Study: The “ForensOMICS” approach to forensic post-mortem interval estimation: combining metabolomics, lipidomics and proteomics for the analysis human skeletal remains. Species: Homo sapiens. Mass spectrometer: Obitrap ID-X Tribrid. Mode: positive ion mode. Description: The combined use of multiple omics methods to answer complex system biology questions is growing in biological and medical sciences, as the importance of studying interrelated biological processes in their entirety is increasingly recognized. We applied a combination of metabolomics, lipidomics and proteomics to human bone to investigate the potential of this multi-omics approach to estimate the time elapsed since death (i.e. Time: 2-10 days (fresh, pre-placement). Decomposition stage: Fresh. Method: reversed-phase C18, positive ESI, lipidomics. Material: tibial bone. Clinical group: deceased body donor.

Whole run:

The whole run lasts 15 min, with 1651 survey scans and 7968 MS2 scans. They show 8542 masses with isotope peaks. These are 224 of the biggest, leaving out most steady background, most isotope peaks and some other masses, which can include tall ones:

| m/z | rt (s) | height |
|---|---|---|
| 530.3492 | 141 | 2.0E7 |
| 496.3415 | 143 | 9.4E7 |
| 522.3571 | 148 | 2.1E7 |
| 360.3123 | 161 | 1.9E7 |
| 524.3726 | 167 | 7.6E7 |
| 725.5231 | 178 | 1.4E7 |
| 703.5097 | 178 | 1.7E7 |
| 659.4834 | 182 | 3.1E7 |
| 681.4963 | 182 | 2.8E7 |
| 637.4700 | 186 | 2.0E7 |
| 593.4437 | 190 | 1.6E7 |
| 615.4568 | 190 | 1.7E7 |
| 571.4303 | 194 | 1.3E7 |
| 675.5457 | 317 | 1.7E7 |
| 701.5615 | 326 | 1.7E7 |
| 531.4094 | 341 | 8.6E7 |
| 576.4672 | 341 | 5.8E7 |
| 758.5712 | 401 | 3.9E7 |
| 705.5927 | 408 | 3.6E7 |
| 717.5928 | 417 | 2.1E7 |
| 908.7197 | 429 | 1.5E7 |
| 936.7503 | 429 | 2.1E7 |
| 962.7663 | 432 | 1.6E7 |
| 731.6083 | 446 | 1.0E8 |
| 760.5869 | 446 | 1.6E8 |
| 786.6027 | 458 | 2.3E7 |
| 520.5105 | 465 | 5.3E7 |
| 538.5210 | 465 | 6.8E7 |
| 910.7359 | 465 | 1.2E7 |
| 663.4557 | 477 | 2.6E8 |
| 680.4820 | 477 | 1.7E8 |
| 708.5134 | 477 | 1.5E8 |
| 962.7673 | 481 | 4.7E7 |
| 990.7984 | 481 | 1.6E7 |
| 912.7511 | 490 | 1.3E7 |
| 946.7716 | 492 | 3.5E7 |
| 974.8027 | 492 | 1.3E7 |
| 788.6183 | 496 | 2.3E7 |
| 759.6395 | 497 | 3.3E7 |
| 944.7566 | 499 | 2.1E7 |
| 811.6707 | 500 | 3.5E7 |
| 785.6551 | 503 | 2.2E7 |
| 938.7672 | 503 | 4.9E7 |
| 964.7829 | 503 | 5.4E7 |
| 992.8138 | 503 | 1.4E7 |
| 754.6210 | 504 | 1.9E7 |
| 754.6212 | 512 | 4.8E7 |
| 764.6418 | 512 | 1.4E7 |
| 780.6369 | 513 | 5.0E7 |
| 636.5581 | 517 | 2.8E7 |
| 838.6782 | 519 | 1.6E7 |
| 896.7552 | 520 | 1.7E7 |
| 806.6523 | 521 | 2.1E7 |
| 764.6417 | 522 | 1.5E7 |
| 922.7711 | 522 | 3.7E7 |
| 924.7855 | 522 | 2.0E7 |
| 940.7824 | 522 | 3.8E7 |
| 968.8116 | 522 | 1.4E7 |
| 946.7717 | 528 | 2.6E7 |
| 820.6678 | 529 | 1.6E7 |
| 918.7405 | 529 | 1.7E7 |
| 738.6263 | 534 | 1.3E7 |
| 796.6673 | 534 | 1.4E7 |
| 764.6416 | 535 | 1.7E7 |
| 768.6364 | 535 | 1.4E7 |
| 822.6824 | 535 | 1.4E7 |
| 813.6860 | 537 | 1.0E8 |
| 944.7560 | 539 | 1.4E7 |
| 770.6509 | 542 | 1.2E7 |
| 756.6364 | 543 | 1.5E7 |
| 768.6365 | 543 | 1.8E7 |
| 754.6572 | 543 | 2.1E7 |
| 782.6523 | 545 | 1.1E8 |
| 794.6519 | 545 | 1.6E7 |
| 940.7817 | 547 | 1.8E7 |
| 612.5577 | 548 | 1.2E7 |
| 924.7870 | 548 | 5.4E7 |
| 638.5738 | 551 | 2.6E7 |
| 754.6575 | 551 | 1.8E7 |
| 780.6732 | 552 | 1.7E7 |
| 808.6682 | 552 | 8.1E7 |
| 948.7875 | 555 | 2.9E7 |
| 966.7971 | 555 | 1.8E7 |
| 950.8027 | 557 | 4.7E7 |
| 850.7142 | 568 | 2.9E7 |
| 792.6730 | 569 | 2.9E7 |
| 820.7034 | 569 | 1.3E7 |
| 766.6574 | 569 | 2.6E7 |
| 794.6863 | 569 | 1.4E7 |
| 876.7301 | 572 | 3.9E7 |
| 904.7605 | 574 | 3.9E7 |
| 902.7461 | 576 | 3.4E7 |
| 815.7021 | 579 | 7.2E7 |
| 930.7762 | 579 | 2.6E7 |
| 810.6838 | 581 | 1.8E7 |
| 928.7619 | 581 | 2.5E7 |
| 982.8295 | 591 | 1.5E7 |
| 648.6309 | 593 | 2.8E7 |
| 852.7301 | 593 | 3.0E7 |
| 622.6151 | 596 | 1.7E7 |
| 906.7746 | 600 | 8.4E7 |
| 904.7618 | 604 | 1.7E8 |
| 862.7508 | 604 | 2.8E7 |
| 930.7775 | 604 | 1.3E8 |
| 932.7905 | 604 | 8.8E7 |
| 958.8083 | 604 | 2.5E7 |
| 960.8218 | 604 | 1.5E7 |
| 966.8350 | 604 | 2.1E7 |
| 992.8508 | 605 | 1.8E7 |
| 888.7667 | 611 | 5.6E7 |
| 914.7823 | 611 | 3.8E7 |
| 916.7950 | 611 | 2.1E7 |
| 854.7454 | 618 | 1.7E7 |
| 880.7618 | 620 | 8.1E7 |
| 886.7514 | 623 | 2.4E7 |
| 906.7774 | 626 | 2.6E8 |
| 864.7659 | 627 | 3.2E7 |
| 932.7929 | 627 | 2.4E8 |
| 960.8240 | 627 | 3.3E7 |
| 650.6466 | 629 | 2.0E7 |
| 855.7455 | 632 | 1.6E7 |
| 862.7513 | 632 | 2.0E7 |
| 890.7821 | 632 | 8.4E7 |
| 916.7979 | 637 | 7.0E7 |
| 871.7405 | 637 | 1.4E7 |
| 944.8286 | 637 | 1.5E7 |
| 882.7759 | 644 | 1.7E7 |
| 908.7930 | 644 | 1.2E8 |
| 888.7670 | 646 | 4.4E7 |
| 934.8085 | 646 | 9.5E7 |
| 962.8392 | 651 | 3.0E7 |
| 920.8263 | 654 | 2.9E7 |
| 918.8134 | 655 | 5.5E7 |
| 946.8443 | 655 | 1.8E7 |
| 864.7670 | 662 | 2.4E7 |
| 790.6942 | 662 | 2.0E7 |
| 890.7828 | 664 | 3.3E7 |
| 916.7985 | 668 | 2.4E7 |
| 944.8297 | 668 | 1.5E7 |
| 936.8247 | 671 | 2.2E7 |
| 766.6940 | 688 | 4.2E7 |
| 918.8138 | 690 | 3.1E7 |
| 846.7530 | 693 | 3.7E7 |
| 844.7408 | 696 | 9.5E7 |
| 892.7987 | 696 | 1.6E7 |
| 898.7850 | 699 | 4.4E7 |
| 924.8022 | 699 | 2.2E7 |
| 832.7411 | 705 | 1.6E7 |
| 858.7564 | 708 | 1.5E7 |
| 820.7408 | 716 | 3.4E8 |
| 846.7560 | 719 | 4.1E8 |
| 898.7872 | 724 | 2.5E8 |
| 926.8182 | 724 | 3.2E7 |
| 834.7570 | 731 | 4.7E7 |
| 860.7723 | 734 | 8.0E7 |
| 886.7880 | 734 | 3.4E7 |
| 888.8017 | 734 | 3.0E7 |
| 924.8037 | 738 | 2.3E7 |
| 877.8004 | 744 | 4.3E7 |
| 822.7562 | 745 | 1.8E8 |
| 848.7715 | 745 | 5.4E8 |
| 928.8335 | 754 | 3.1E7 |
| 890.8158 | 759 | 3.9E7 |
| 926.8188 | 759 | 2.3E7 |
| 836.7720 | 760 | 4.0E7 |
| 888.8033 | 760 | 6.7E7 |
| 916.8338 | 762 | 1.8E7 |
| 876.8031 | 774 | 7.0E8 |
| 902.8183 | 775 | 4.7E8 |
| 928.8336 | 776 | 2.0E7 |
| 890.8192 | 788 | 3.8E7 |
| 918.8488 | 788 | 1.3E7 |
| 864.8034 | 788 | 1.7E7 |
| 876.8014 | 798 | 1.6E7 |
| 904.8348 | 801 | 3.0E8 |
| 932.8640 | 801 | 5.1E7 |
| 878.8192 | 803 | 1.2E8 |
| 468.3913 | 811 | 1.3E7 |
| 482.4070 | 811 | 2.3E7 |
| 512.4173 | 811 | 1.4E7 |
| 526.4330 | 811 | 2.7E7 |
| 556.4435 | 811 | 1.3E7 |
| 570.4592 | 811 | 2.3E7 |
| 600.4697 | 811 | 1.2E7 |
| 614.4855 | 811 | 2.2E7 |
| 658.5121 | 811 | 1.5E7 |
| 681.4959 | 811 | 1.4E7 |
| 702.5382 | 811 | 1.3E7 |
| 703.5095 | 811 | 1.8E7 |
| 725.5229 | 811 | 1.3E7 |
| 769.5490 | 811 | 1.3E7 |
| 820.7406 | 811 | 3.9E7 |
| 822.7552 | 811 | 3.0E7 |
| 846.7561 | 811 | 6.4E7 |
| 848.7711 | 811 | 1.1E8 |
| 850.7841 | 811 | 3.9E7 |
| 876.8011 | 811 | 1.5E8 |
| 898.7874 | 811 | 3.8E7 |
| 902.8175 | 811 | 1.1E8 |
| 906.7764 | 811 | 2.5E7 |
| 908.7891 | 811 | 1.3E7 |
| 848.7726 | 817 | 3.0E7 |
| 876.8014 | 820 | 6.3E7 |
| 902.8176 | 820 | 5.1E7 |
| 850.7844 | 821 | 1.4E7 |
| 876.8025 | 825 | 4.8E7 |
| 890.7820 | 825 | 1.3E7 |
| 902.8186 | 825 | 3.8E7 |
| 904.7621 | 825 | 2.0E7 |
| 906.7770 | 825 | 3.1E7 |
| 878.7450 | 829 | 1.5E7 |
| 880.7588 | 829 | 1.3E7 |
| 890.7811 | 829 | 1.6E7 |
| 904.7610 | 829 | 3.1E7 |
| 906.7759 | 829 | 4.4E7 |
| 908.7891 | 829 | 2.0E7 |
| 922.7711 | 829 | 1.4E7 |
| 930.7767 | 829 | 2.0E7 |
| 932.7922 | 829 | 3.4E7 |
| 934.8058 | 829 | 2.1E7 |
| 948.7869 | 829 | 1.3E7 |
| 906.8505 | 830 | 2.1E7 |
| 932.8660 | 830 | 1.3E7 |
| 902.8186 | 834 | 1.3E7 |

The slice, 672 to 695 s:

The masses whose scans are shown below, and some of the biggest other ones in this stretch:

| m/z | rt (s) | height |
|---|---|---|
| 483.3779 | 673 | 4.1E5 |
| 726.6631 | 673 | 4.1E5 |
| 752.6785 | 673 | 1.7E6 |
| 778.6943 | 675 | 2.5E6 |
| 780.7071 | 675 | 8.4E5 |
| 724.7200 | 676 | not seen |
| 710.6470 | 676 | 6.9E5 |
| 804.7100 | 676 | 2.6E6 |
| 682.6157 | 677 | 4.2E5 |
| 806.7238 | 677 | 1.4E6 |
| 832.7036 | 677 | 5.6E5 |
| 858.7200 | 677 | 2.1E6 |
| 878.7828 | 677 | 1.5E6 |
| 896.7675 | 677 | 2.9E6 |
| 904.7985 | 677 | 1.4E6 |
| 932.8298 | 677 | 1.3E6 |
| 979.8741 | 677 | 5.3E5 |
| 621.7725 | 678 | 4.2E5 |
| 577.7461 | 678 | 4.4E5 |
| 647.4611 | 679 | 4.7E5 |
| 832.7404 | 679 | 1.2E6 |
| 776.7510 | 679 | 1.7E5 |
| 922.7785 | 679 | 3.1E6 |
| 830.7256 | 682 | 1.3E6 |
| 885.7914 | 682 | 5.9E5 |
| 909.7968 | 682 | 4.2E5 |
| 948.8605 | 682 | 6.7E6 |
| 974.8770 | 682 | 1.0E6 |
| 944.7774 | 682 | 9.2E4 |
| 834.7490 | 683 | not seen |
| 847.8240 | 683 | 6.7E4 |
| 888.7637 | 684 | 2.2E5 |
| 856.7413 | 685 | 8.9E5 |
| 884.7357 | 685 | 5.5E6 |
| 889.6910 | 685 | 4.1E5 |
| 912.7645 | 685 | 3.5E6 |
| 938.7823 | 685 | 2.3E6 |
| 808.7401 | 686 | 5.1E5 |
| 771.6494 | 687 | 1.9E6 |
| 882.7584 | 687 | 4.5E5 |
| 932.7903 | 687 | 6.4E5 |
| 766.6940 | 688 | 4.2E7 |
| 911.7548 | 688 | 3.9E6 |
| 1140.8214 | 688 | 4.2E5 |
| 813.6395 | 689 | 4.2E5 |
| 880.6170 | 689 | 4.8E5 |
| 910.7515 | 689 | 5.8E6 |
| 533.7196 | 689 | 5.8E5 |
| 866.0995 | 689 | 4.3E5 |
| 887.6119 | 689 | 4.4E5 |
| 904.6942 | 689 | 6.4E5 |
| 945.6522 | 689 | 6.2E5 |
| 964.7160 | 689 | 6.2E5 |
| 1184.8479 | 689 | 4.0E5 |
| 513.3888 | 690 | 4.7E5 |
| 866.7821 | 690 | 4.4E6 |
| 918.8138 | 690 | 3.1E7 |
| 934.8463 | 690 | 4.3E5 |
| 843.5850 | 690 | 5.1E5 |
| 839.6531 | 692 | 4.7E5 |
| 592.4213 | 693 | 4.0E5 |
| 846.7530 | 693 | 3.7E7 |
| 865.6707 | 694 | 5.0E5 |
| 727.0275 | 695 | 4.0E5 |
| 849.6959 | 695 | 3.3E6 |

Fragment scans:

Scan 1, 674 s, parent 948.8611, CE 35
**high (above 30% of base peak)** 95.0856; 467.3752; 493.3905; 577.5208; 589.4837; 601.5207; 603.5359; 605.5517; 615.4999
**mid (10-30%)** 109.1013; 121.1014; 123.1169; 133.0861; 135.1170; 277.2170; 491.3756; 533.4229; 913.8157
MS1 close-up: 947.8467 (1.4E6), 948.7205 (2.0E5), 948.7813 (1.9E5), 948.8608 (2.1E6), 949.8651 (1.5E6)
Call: Fragments with one fitting formula: 133.0861 C6H13O3+, 123.1169 C9H15+, 109.1013 C8H13+, 95.0856 C7H11+.

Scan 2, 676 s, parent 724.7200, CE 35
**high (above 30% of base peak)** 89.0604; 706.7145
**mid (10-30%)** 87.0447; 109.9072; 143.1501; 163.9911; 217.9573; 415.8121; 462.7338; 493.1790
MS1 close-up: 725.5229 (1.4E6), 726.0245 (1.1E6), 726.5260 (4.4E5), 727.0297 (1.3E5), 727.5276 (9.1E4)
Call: Ion formula probably C46H94NO4+.

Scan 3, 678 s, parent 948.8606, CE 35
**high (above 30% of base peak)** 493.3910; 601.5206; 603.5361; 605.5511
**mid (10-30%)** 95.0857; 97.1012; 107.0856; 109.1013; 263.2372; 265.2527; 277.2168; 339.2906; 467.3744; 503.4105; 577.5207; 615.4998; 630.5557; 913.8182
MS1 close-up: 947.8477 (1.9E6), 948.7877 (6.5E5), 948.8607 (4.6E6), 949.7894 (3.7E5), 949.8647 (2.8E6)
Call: Ion formula probably C59H114NO7+. (p = 0.68).
Peak formulas, by exact mass: m/z 95.0857 C7H11+ | m/z 97.1012 C7H13+ | m/z 107.0856 C8H11+ | m/z 109.1013 C8H13+ | m/z 263.2372 C18H31O+ | m/z 265.2527 C18H33O+ | m/z 277.2168 C18H29O2+ | m/z 339.2906 C21H39O3+ | m/z 467.3744 C28H51O5+ | m/z 493.3910 C30H53O5+ | m/z 503.4105 C32H55O4+ | m/z 577.5207 C37H69O4+ | m/z 603.5361 C39H71O4+ | m/z 605.5511 C39H73O4+

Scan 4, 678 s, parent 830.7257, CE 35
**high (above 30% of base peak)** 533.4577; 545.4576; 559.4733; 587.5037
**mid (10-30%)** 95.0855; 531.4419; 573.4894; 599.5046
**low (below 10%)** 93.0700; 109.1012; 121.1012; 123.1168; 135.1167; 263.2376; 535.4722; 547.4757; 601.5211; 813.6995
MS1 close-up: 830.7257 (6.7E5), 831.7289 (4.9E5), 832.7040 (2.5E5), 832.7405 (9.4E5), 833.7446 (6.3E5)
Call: triacylglycerol; TG 49:4; C52H92O6; [M+NH4]+. Only the total of carbons and double bonds is known.
Peak formulas, by exact mass: m/z 93.0700 C7H9+ | m/z 95.0855 C7H11+ | m/z 109.1012 C8H13+ | m/z 123.1168 C9H15+ | m/z 263.2376 C18H31O+ | m/z 531.4419 C34H59O4+ | m/z 533.4577 C34H61O4+ | m/z 535.4722 C34H63O4+ | m/z 545.4576 C35H61O4+ | m/z 559.4733 C36H63O4+ | m/z 573.4894 C37H65O4+ | m/z 587.5037 C38H67O4+ | m/z 599.5046 C39H67O4+ | m/z 601.5211 C39H69O4+ | m/z 813.6995 C52H93O6+ loss of NH3

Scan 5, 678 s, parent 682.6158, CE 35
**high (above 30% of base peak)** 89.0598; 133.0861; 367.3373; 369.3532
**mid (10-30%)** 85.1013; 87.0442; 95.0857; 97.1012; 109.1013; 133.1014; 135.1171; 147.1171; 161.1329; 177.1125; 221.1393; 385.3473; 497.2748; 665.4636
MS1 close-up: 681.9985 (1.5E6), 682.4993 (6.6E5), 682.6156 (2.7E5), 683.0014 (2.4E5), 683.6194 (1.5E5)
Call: Probably CE 18:2;O, C45H76O3, as [M+NH4]+. (p = 0.84) The spectrum may be mixed.
Peak formulas, by exact mass: m/z 85.1013 C6H13+ | m/z 87.0442 C4H7O2+ | m/z 95.0857 C7H11+ | m/z 97.1012 C7H13+ | m/z 109.1013 C8H13+ | m/z 133.1014 C10H13+ | m/z 147.1171 C11H15+ | m/z 161.1329 C12H17+ | m/z 367.3373 C27H43+ | m/z 369.3532 C27H45+ | m/z 385.3473 C27H45O+

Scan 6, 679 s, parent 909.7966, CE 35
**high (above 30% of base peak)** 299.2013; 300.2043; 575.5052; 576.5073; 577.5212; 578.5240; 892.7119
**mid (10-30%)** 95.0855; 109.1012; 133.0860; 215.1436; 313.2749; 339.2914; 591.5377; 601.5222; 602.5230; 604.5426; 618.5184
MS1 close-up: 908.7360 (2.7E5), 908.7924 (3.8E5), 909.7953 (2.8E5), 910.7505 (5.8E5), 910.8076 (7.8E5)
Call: Fragments with one fitting formula: 133.0860 C6H13O3+, 109.1012 C8H13+, 95.0855 C7H11+. Possible markers: 133.0860 (polyethylene glycol unit).

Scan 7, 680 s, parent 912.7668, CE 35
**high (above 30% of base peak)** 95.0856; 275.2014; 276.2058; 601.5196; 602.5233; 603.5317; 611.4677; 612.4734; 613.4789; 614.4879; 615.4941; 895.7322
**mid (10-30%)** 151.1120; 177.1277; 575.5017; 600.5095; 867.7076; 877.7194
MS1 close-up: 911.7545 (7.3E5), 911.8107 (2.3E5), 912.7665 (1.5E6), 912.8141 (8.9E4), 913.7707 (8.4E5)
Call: Ion formula C55H103NNaO7+; adduct and structure open. This ion alone may not settle the call. (p = 0.94).
Peak formulas, by exact mass: m/z 95.0856 C7H11+ | m/z 151.1120 C10H15O+ | m/z 177.1277 C12H17O+ | m/z 275.2014 C18H27O2+ | m/z 603.5317 C37H72NaO4+ | m/z 611.4677 C37H64NaO5+ | m/z 612.4734 C37H65NaO5+• | m/z 613.4789 C37H66NaO5+ | m/z 614.4879 C37H67NaO5+• | m/z 615.4941 C37H68NaO5+ | m/z 867.7076 C53H96NaO7+ loss of C2H7N

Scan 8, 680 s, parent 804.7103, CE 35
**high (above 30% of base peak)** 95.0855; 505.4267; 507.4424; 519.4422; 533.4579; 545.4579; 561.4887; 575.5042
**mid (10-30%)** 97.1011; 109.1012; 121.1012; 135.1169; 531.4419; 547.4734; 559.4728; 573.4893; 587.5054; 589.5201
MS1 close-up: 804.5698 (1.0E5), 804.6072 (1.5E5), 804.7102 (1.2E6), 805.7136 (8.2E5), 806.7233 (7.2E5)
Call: Lipid: TG 47:3 (C50H90O6, [M+NH4]+). Only the total of carbons and double bonds is known.
Peak formulas, by exact mass: m/z 95.0855 C7H11+ | m/z 97.1011 C7H13+ | m/z 109.1012 C8H13+ | m/z 505.4267 C32H57O4+ | m/z 507.4424 C32H59O4+ | m/z 519.4422 C33H59O4+ | m/z 531.4419 C34H59O4+ | m/z 533.4579 C34H61O4+ | m/z 545.4579 C35H61O4+ | m/z 547.4734 C35H63O4+ | m/z 559.4728 C36H63O4+ | m/z 561.4887 C36H65O4+ | m/z 573.4893 C37H65O4+ | m/z 575.5042 C37H67O4+ | m/z 587.5054 C38H67O4+ | m/z 589.5201 C38H69O4+

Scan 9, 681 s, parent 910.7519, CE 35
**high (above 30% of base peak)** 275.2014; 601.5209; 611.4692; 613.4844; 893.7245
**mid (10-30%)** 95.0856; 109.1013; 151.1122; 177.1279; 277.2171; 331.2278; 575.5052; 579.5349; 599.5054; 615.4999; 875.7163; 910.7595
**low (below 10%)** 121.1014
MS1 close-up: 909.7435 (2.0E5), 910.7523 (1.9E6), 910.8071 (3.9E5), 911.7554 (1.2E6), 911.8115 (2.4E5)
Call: Ion formula probably C57H100NO7+.
Peak formulas, by exact mass: m/z 95.0856 C7H11+ | m/z 109.1013 C8H13+ | m/z 151.1122 C10H15O+ | m/z 177.1279 C12H17O+ | m/z 275.2014 C18H27O2+ | m/z 277.2171 C18H29O2+ | m/z 331.2278 C21H31O3+ | m/z 575.5052 C37H67O4+ | m/z 579.5349 C37H71O4+ | m/z 599.5054 C39H67O4+ | m/z 601.5209 C39H69O4+ | m/z 611.4692 C39H63O5+ | m/z 613.4844 C39H65O5+ | m/z 615.4999 C39H67O5+ | m/z 875.7163 C57H95O6+ loss of H2O + NH3 | m/z 893.7245 C57H97O7+ loss of NH3 | m/z 910.7595 C57H100NO7+ precursor

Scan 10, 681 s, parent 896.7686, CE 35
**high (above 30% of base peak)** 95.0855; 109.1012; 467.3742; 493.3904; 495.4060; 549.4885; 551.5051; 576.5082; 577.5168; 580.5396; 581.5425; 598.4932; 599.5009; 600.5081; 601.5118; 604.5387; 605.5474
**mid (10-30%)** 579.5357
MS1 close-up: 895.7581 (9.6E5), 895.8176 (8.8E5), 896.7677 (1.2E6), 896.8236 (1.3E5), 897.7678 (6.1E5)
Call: Lipid: TG 54:6 (C57H98O6, [M+NH4]+).
Peak formulas, by exact mass: m/z 95.0855 C7H11+ | m/z 109.1012 C8H13+ | m/z 467.3742 C28H51O5+ | m/z 493.3904 C30H53O5+ | m/z 495.4060 C30H55O5+ | m/z 549.4885 C35H65O4+ | m/z 551.5051 C35H67O4+ | m/z 579.5357 C37H71O4+

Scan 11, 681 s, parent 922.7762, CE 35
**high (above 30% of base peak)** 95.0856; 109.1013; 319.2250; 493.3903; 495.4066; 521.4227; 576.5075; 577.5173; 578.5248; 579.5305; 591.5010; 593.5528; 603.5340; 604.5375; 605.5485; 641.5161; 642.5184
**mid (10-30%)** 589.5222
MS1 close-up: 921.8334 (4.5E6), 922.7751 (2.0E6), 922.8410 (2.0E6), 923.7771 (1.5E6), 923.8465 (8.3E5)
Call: Ion formula probably C59H102NO6+. (p = 0.87) Class: Glycerolipids. What was isolated is the M+2 isotope of that ion. The spectrum may be mixed.

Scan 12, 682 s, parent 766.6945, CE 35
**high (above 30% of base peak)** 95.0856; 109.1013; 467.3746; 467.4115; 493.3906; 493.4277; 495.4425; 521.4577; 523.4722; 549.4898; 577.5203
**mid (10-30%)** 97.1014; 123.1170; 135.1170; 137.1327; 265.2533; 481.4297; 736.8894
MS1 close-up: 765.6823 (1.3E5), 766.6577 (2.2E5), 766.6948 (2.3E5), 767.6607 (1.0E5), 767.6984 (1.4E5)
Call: Likely formula C47H88O6 ([M+NH4]+, ion C47H92NO6+). (p = 0.99). Class: Glycerolipids.
Peak formulas, by exact mass: m/z 95.0856 C7H11+ | m/z 97.1014 C7H13+ | m/z 109.1013 C8H13+ | m/z 123.1170 C9H15+ | m/z 137.1327 C10H17+ | m/z 265.2533 C18H33O+ | m/z 467.3746 C28H51O5+ | m/z 467.4115 C29H55O4+ | m/z 495.4425 C31H59O4+ | m/z 521.4577 C33H61O4+ | m/z 523.4722 C33H63O4+ | m/z 549.4898 C35H65O4+ | m/z 577.5203 C37H69O4+

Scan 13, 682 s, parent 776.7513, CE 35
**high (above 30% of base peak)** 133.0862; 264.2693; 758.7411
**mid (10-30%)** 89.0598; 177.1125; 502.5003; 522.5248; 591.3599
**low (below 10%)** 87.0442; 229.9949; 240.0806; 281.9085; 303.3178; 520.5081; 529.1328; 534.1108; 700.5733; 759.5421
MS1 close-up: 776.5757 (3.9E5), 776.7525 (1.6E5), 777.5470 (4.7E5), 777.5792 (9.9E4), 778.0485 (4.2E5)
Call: [M+H]+ of C50H97NO4; a weak lead is CCCCCCCCCCCCCC=CC(O)C(COC(=O)CCCCCCCCCCCCCCC)NC(=O)CCCCCCCCCCCCCCC or something close to it. (p = 0.53) Class: Fatty Acyls. The spectrum may be mixed.
Peak formulas, by exact mass: m/z 87.0442 C4H7O2+ | m/z 264.2693 C18H34N+ | m/z 502.5003 C34H64NO+ | m/z 520.5081 C34H66NO2+ | m/z 522.5248 C34H68NO2+ | m/z 758.7411 C50H96NO3+ loss of H2O

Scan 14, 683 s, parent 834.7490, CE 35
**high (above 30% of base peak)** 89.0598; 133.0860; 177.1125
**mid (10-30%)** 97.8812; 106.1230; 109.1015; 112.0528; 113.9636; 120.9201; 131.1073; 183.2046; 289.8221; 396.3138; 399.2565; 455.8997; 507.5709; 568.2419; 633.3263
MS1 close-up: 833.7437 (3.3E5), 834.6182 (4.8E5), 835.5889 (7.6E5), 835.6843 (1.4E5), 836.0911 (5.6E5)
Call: Ion formula probably C52H98NO6+.

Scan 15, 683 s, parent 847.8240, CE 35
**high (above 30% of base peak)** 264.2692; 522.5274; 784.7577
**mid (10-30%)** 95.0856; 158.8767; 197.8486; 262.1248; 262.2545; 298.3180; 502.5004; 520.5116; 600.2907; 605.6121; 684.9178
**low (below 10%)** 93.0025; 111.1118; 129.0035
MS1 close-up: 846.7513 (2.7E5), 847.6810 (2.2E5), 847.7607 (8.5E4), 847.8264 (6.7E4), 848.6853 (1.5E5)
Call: Ion formula probably C54H107N2O4+. (p = 0.65) The spectrum may be mixed.
Peak formulas, by exact mass: m/z 95.0856 C7H11+ | m/z 264.2692 C18H34N+ | m/z 502.5004 C34H64NO+ | m/z 784.7577 C52H98NO3+
Candidates for C54H103NO4 [M+NH4]+, with the chance of each: CCCCCCCCC=CCCCCCCCCCC(=O)OCC(NC(=O)CCCCCCCCCCCCCCC)C(O)C=CCCCCCCCCCCCCC (in silico) (0.18) | none of these (0.82)

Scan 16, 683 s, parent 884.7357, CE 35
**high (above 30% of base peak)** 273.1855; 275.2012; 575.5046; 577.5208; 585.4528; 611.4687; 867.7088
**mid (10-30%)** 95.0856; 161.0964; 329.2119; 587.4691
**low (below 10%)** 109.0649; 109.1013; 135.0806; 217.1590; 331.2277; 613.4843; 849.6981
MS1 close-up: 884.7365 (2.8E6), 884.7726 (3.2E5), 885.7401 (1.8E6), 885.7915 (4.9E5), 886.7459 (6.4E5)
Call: Ion formula probably C55H98NO7+.
Peak formulas, by exact mass: m/z 95.0856 C7H11+ | m/z 109.0649 C7H9O+ | m/z 109.1013 C8H13+ | m/z 135.0806 C9H11O+ | m/z 161.0964 C11H13O+ | m/z 217.1590 C15H21O+ | m/z 273.1855 C18H25O2+ | m/z 275.2012 C18H27O2+ | m/z 329.2119 C21H29O3+ | m/z 331.2277 C21H31O3+ | m/z 575.5046 C37H67O4+ | m/z 577.5208 C37H69O4+ | m/z 585.4528 C37H61O5+ | m/z 587.4691 C37H63O5+ | m/z 611.4687 C39H63O5+ | m/z 613.4843 C39H65O5+ | m/z 849.6981 C55H93O6+ loss of H2O + NH3 | m/z 867.7088 C55H95O7+ loss of NH3

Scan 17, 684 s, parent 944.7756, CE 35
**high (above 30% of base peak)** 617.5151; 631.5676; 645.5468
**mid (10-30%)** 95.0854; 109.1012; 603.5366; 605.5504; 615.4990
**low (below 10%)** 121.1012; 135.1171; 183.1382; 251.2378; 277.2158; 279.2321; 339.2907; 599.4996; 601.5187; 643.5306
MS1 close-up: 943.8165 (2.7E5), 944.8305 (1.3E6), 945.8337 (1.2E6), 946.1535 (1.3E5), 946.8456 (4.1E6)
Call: Likely formula C61H98O6 ([M+NH4]+, ion C61H102NO6+). (p = 0.83). Class: Glycerolipids. This scan alone may not settle the call.
Peak formulas, by exact mass: m/z 95.0854 C7H11+ | m/z 109.1012 C8H13+ | m/z 183.1382 C11H19O2+ | m/z 251.2378 C17H31O+ | m/z 277.2158 C18H29O2+ | m/z 279.2321 C18H31O2+ | m/z 339.2907 C21H39O3+ | m/z 601.5187 C39H69O4+ | m/z 603.5366 C39H71O4+ | m/z 605.5504 C39H73O4+ | m/z 615.4990 C39H67O5+ | m/z 617.5151 C39H69O5+ | m/z 631.5676 C41H75O4+ | m/z 643.5306 C41H71O5+ | m/z 645.5468 C41H73O5+

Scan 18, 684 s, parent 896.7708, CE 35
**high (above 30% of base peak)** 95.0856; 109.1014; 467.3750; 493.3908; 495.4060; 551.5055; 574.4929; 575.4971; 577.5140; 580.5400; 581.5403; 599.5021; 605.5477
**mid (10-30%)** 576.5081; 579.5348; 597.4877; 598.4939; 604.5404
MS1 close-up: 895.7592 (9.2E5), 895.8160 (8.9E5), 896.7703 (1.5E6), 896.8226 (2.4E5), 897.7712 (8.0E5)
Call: Ion formula probably C57H102NO6+. (p = 0.78).
Peak formulas, by exact mass: m/z 95.0856 C7H11+ | m/z 109.1014 C8H13+ | m/z 467.3750 C28H51O5+ | m/z 493.3908 C30H53O5+ | m/z 495.4060 C30H55O5+ | m/z 551.5055 C35H67O4+ | m/z 579.5348 C37H71O4+ | m/z 597.4877 C39H65O4+ | m/z 598.4939 C39H66O4+• | m/z 599.5021 C39H67O4+ | m/z 604.5404 C39H72O4+•

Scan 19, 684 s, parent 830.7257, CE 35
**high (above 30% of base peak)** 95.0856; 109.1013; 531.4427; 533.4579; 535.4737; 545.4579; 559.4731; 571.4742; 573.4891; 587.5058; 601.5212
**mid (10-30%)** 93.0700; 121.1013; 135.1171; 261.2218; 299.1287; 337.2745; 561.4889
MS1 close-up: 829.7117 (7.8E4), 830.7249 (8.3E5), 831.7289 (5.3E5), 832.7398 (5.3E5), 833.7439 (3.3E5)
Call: [M+NH4]+ of TG 49:4, C52H92O6 (rule-based lipid annotation).
Peak formulas, by exact mass: m/z 93.0700 C7H9+ | m/z 95.0856 C7H11+ | m/z 109.1013 C8H13+ | m/z 261.2218 C18H29O+ | m/z 299.1287 C18H19O4+ | m/z 337.2745 C21H37O3+ | m/z 531.4427 C34H59O4+ | m/z 533.4579 C34H61O4+ | m/z 535.4737 C34H63O4+ | m/z 545.4579 C35H61O4+ | m/z 559.4731 C36H63O4+ | m/z 561.4889 C36H65O4+ | m/z 571.4742 C37H63O4+ | m/z 573.4891 C37H65O4+ | m/z 587.5058 C38H67O4+ | m/z 601.5212 C39H69O4+

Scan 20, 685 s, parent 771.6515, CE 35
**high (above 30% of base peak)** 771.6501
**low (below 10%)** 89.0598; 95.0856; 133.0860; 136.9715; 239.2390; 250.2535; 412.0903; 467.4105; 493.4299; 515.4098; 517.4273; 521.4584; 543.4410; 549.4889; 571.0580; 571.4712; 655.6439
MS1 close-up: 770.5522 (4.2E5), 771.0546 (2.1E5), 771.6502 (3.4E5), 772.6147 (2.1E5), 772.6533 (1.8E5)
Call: Comes out with scan 12, and together they fit one molecule, C47H88O6, as [M+NH4]+ there and [M+Na]+ here. That would make the ion C47H88NaO6+.
Peak formulas, by exact mass: m/z 95.0856 C7H11+ | m/z 467.4105 C29H55O4+ | m/z 517.4273 C33H57O4+ | m/z 521.4584 C33H61O4+ | m/z 543.4410 C33H60NaO4+ | m/z 549.4889 C35H65O4+ | m/z 571.4712 C35H64NaO4+ | m/z 771.6501 C47H88NaO6+ precursor

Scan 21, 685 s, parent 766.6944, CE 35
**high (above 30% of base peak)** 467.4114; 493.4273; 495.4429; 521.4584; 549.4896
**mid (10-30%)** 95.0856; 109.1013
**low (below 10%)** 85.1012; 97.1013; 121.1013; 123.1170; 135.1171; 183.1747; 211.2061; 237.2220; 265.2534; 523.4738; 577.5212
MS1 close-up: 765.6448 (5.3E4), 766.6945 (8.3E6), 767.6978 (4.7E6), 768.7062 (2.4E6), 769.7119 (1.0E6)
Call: Lipid: TG 44:1 (C47H88O6, [M+NH4]+).
Peak formulas, by exact mass: m/z 95.0856 C7H11+ | m/z 97.1013 C7H13+ | m/z 109.1013 C8H13+ | m/z 123.1170 C9H15+ | m/z 183.1747 C12H23O+ | m/z 211.2061 C14H27O+ | m/z 467.4114 C29H55O4+ | m/z 493.4273 C31H57O4+ | m/z 495.4429 C31H59O4+ | m/z 521.4584 C33H61O4+ | m/z 523.4738 C33H63O4+ | m/z 549.4896 C35H65O4+ | m/z 577.5212 C37H69O4+

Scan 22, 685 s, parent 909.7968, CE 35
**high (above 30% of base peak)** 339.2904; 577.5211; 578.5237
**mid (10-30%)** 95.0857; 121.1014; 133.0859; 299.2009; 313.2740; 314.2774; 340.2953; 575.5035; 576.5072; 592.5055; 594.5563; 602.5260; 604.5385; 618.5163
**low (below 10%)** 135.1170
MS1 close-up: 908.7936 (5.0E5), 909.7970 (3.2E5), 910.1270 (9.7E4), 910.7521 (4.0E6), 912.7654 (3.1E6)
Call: Ion formula probably C59H105O6+. This scan alone may not settle the call. (p = 0.71).
Peak formulas, by exact mass: m/z 95.0857 C7H11+ | m/z 299.2009 C20H27O2+ | m/z 313.2740 C19H37O3+ | m/z 339.2904 C21H39O3+ | m/z 575.5035 C37H67O4+ | m/z 577.5211 C37H69O4+ | m/z 592.5055 C37H68O5+• | m/z 602.5260 C39H70O4+•

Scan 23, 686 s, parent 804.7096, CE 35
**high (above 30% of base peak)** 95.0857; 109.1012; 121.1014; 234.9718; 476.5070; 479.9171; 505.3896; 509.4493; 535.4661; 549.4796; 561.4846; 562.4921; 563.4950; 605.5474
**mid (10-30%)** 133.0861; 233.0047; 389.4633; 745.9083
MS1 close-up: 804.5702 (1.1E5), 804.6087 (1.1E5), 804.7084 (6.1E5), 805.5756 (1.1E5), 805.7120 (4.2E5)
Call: Ion formula probably C50H94NO6+. This scan alone may not settle the call.

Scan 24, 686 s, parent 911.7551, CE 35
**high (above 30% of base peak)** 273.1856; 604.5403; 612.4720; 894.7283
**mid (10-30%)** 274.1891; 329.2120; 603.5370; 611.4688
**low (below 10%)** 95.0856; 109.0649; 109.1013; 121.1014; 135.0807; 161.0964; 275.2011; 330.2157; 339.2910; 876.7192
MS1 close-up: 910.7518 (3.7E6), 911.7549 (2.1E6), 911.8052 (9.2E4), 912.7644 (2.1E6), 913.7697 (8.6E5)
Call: Mass differences fit NH3 to 894.7283. Fragments with one fitting formula: 109.0649 C7H9O+, 95.0856 C7H11+.

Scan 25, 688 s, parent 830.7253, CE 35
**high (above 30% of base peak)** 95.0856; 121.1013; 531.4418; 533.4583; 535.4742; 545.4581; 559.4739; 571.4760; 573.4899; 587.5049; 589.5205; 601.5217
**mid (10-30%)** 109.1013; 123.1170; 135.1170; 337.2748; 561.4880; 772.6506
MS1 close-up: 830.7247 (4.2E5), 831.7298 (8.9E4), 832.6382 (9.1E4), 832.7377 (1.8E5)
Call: Lipid: TG 49:4 (C52H92O6, [M+NH4]+). Only the total of carbons and double bonds is known.
Peak formulas, by exact mass: m/z 95.0856 C7H11+ | m/z 109.1013 C8H13+ | m/z 123.1170 C9H15+ | m/z 337.2748 C21H37O3+ | m/z 531.4418 C34H59O4+ | m/z 533.4583 C34H61O4+ | m/z 535.4742 C34H63O4+ | m/z 545.4581 C35H61O4+ | m/z 559.4739 C36H63O4+ | m/z 561.4880 C36H65O4+ | m/z 573.4899 C37H65O4+ | m/z 587.5049 C38H67O4+ | m/z 589.5205 C38H69O4+ | m/z 601.5217 C39H69O4+

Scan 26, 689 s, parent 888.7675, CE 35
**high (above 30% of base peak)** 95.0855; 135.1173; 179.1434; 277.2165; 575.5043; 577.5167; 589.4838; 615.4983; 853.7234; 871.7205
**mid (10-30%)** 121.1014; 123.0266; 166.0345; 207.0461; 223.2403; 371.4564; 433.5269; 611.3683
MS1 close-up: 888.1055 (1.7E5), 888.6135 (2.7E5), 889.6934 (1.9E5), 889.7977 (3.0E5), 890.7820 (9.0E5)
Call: Ion formula C55H102NO7+; adduct and structure open. (p = 0.98). Class: Glycerolipids.
Peak formulas, by exact mass: m/z 95.0855 C7H11+ | m/z 166.0345 C4H8NO6+ | m/z 179.1434 C12H19O+ | m/z 277.2165 C18H29O2+ | m/z 575.5043 C37H67O4+ | m/z 589.4838 C37H65O5+ | m/z 615.4983 C39H67O5+

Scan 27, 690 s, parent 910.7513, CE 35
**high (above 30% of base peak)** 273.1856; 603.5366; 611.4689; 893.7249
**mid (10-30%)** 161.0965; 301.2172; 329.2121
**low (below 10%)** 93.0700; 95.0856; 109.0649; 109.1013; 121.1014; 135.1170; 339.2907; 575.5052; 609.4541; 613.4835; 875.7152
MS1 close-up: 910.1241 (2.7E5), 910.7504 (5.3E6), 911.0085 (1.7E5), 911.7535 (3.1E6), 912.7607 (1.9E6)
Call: Ion formula C55H101NNaO7+; adduct and structure open. This ion alone may not settle the call. (p = 0.96).
Peak formulas, by exact mass: m/z 93.0700 C7H9+ | m/z 95.0856 C7H11+ | m/z 109.0649 C7H9O+ | m/z 109.1013 C8H13+ | m/z 161.0965 C11H13O+ | m/z 273.1856 C18H25O2+ | m/z 301.2172 C20H29O2+ | m/z 329.2121 C21H29O3+ | m/z 339.2907 C21H39O3+ | m/z 575.5052 C37H67O4+ | m/z 603.5366 C39H71O4+ | m/z 613.4835 C39H65O5+ | m/z 893.7249 C55H98NaO7+ loss of NH3

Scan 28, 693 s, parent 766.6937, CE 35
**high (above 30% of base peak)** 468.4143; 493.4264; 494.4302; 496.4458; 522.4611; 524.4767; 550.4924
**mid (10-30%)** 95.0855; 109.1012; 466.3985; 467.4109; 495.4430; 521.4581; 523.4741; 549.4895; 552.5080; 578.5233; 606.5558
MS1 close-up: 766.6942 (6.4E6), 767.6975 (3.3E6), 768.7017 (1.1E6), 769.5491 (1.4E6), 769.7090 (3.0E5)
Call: [M+NH4]+ of TG 44:1, C47H88O6 (rule-based lipid annotation). Sum composition; the individual chains are not resolved.
Peak formulas, by exact mass: m/z 95.0855 C7H11+ | m/z 109.1012 C8H13+ | m/z 467.4109 C29H55O4+ | m/z 493.4264 C31H57O4+ | m/z 495.4430 C31H59O4+ | m/z 521.4581 C33H61O4+ | m/z 523.4741 C33H63O4+ | m/z 549.4895 C35H65O4+

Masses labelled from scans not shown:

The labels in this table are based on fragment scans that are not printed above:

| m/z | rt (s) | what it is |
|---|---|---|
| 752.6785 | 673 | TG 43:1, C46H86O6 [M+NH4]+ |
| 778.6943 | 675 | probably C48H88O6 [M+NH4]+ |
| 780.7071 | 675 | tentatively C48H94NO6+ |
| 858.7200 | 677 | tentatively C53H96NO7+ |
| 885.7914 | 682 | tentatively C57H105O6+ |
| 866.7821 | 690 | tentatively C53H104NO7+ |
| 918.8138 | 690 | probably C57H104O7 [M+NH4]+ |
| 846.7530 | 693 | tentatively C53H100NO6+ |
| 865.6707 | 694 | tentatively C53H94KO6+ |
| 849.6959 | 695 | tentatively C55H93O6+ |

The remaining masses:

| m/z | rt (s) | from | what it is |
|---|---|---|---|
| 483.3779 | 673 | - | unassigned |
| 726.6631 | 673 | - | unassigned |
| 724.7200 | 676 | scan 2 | tentatively C46H94NO4+ (not in the survey scan, so doubtful) |
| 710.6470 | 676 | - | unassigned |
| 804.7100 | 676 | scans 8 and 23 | TG 47:3, C50H90O6 [M+NH4]+ |
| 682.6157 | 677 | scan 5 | likely CE 18:2;O, C45H76O3 [M+NH4]+ (the spectrum may be mixed) |
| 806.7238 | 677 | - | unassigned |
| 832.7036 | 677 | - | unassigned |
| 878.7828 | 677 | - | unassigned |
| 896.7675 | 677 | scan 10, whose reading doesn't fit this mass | unassigned |
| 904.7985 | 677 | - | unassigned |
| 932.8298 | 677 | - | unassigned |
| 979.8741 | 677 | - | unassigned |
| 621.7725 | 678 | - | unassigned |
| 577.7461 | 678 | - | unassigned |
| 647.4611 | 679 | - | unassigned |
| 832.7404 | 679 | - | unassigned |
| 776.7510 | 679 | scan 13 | tentatively CCCCCCCCCCCCCC=CC(O)C(COC(=O)CCCCCCCCCCCCCCC)NC(=O)CCCCCCCCCCCCCCC or an isomer, C50H97NO4 [M+H]+ (the spectrum may be mixed) |
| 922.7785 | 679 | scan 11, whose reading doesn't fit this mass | unassigned |
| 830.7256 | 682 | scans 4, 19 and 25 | TG 49:4, C52H92O6 [M+NH4]+ |
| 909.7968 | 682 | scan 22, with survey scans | probably an isotope peak of 908.7930, and not the ion that its scan alone suggests |
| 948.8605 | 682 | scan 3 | tentatively C59H114NO7+ |
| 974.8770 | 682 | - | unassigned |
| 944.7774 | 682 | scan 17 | probably C61H98O6 [M+NH4]+ |
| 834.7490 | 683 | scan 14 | perhaps an isotope peak of C52H98NO6+ (not in the survey scan, so doubtful) |
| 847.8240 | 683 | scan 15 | tentatively C54H107N2O4+ (the spectrum may be mixed) |
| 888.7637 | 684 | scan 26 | C55H102NO7+ |
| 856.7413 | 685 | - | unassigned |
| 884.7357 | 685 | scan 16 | tentatively C55H98NO7+ |
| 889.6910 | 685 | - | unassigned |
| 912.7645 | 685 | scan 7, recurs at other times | probably C55H103NNaO7+ (perhaps background, or a peak's tail) |
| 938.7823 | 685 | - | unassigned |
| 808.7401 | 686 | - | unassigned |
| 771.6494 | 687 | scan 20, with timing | probably [M+Na]+ of the molecule that gives 766.6940 (TG 44:1) |
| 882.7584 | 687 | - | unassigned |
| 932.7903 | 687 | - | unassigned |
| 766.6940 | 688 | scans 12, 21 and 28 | TG 44:1, C47H88O6 [M+NH4]+ |
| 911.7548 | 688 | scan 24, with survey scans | probably an isotope peak of 910.7515 |
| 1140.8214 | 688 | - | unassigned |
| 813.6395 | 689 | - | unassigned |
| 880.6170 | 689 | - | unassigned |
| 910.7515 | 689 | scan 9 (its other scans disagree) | tentatively C57H100NO7+ |
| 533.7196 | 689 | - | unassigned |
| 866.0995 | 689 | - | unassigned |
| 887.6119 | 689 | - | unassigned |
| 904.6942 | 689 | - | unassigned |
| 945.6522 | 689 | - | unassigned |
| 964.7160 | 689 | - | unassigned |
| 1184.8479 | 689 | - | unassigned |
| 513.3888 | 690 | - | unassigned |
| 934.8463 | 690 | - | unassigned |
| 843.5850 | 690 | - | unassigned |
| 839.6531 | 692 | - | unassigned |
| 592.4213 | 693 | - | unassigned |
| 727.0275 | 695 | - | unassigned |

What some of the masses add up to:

- At 688 s, 2 masses probably come from one molecule, TG 44:1 (C47H88O6): 766.6940 [M+NH4]+ and 771.6494 [M+Na]+.